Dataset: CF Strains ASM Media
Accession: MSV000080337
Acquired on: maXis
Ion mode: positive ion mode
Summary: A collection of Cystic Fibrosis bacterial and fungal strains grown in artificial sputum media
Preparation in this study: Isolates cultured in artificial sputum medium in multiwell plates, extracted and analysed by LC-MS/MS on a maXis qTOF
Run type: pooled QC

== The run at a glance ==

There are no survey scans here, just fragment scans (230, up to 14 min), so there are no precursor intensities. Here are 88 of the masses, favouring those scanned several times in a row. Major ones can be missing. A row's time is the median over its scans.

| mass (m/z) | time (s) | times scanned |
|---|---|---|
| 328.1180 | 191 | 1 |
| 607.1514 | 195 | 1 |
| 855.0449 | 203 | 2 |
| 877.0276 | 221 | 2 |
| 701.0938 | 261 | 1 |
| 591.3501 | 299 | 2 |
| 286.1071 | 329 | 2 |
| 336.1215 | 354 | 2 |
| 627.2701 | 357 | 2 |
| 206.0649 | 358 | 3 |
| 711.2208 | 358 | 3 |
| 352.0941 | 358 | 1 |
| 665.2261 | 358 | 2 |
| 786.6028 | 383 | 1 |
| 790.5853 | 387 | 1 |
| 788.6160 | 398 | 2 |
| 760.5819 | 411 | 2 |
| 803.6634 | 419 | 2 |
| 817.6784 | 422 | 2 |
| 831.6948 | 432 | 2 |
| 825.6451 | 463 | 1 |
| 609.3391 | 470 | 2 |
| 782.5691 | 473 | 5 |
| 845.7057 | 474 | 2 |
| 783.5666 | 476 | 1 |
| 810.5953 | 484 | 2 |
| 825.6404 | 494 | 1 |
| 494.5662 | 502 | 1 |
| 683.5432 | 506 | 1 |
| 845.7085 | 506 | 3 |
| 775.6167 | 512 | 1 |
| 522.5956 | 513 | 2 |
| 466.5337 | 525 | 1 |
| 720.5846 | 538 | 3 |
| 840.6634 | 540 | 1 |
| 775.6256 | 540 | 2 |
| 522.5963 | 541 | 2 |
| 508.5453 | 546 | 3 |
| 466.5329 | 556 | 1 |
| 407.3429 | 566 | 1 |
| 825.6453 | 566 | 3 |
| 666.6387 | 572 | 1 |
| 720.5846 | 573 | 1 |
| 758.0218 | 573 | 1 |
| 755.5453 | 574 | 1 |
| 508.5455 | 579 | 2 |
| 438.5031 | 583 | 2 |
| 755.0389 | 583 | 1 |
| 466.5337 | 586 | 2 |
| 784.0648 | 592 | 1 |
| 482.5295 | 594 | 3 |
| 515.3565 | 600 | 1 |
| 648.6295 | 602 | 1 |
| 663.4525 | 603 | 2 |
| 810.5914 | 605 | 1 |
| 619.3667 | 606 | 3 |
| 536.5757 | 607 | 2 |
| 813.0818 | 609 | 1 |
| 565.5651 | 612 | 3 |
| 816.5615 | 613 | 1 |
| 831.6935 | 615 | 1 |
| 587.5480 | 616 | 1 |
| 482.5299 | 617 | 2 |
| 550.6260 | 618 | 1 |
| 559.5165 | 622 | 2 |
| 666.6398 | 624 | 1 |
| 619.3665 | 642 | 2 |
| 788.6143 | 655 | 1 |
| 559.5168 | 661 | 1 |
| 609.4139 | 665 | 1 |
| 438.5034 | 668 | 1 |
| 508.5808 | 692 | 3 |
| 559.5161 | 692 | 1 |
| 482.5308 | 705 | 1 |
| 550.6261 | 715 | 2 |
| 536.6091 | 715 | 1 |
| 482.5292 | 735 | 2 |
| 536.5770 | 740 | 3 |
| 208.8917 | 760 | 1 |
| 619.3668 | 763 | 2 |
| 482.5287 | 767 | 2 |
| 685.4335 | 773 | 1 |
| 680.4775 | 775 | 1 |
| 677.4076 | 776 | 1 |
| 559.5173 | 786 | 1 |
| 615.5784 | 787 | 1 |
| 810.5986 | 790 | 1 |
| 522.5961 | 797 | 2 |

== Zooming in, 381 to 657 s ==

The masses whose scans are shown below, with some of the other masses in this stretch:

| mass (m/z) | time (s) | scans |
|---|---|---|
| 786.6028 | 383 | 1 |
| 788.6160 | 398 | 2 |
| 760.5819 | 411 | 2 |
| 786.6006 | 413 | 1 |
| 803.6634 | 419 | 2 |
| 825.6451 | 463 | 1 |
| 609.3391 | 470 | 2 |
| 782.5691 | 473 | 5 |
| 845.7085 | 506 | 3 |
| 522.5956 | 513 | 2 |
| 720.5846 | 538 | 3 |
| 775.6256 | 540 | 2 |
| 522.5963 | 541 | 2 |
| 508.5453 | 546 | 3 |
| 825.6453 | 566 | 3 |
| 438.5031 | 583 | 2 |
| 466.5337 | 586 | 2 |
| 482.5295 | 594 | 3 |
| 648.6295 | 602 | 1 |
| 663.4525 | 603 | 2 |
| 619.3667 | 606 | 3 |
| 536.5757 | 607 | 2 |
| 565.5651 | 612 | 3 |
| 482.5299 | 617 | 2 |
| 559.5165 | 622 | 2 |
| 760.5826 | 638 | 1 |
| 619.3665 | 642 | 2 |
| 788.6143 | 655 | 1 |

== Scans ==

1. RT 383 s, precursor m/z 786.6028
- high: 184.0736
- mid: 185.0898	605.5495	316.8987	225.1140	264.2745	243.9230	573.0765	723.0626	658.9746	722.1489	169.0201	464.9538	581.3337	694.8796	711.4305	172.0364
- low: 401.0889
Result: [M+H]+ of PC 36:2, C44H84NO8P (rule-based lipid annotation). Sum composition; the individual chains are not resolved.
Assigned peaks: 605.5495: C39H73O4+; 225.1140: C12H17O4+; 184.0736: C5H15NO4P+; 172.0364: C3H11NO5P+

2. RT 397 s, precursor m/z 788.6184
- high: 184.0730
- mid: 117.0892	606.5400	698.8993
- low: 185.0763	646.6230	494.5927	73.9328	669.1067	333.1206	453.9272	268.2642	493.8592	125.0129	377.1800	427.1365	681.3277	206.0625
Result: Lipid: PC 36:1 (C44H86NO8P, [M+H]+). Only the total of carbons and double bonds is known.
Assigned peaks: 268.2642: C17H34NO+; 184.0730: C5H15NO4P+

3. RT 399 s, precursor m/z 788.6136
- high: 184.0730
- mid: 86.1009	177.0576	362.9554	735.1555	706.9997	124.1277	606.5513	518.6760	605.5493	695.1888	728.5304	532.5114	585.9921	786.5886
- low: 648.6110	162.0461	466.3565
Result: phosphatidylcholine; PC 36:1; C44H86NO8P; [M+H]+.
Assigned peaks: 648.6110: C38H83NO4P+; 605.5493: C39H73O4+; 532.5114: C35H66NO2+; 184.0730: C5H15NO4P+

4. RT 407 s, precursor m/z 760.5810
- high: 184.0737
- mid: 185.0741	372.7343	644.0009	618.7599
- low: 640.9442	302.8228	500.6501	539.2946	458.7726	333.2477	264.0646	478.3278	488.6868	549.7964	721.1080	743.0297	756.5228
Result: Lipid: PC 34:1 (C42H82NO8P, [M+H]+). Sum composition; the individual chains are not resolved.
Assigned peaks: 478.3278: C24H49NO6P+; 184.0737: C5H15NO4P+

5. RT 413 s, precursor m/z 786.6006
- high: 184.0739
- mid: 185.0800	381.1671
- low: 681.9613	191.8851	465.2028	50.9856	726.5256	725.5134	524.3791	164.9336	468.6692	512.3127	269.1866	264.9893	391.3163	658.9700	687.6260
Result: phosphatidylcholine; PC 36:2; C44H84NO8P; [M+H]+. Sum composition; the individual chains are not resolved.
Assigned peaks: 269.1866: C12H30O4P+; 184.0739: C5H15NO4P+

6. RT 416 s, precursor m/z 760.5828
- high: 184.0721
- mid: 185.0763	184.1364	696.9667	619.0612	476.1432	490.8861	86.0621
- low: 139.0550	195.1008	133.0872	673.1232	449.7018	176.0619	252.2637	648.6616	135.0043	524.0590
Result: phosphatidylcholine; PC 34:1; C42H82NO8P; [M+H]+.
Assigned peaks: 195.1008: C11H15O3+; 184.0721: C5H15NO4P+; 139.0550: C11H7+

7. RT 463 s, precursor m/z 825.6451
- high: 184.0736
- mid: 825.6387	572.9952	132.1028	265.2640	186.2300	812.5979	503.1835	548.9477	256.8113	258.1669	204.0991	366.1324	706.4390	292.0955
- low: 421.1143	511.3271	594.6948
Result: Ion formula C45H91N2NaO7P+; adduct and structure open. This ion alone may not settle the call.
Assigned peaks: 825.6387: precursor; 511.3271: C25H49N2NaO5P+; 265.2640: C17H33N2+; 258.1669: C11H25NNaO4+; 132.1028: C6H14NO2+

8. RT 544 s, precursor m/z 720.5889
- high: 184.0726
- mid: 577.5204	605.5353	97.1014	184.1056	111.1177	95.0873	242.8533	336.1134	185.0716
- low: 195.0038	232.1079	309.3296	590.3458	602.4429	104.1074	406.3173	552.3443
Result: Level 3: PC O-32:0 | C40H82NO7P | [M+H]+.
Assigned peaks: 577.5204: C37H69O4+; 232.1079: C10H19NO3P+; 195.0038: C5H8O6P+; 184.0726: C5H15NO4P+; 111.1177: C8H15+; 104.1074: C5H14NO+; 97.1014: C7H13+

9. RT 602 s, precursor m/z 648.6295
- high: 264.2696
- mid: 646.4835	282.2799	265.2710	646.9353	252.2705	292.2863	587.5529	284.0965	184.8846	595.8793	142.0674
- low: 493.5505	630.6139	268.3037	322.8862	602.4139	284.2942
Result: Level 3: Cer 18:1;O2/24:1 | C42H81NO3 | [M+H]+. Double-bond positions are not determined.
Assigned peaks: 630.6139: C42H80NO2+ (H2O lost); 284.2942: C18H38NO+; 282.2799: C18H36NO+; 264.2696: C18H34N+; 252.2705: C17H34N+

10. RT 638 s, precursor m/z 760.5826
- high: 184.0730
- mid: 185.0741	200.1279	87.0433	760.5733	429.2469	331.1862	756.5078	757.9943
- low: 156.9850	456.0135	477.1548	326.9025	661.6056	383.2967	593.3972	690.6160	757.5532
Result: Fragments are those of a phosphatidylcholine. Mass fits PC 34:1, C42H82NO8P, as [M+H]+.
Assigned peaks: 383.2967: C26H39O2+; 331.1862: C13H32O7P+; 200.1279: C10H18NO3+; 184.0730: C5H15NO4P+; 87.0433: C4H7O2+

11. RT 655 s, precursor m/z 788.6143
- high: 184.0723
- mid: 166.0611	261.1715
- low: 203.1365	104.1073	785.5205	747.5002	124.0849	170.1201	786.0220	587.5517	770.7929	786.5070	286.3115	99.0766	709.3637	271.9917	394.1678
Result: phosphatidylcholine; PC 36:1; C44H86NO8P; [M+H]+. Only the total of carbons and double bonds is known.
Assigned peaks: 286.3115: C18H40NO+; 261.1715: C13H25O5+; 184.0723: C5H15NO4P+; 104.1073: C5H14NO+

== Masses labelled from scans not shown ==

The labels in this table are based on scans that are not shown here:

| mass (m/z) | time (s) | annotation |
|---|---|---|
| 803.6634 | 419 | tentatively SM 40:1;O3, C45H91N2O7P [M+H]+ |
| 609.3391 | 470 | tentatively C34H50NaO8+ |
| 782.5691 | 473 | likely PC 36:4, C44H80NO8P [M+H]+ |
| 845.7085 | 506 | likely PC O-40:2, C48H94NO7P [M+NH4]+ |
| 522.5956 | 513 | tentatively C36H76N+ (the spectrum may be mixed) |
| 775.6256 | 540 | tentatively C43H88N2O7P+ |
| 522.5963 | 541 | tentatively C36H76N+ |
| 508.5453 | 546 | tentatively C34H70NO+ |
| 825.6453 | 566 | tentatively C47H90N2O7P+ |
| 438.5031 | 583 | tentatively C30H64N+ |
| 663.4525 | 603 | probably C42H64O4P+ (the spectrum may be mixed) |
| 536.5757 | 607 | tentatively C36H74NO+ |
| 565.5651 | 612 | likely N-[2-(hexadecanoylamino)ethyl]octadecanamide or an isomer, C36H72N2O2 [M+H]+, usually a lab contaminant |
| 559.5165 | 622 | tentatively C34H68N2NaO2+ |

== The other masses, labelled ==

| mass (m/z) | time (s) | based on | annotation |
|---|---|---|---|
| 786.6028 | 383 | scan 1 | PC 36:2, C44H84NO8P [M+H]+ |
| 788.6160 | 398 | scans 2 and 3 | PC 36:1, C44H86NO8P [M+H]+ |
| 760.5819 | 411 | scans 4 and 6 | PC 34:1, C42H82NO8P [M+H]+ |
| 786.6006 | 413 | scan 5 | PC 36:2, C44H84NO8P [M+H]+ |
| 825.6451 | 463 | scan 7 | probably C45H91N2NaO7P+ |
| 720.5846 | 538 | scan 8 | PC O-32:0, C40H82NO7P [M+H]+ |
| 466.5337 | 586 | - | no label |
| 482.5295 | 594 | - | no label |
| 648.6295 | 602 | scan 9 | Cer 18:1;O2/24:1, C42H81NO3 [M+H]+ |
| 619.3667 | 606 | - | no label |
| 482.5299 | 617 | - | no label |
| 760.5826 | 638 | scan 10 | PC 34:1, C42H82NO8P [M+H]+ |
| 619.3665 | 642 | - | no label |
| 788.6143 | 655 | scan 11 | PC 36:1, C44H86NO8P [M+H]+ |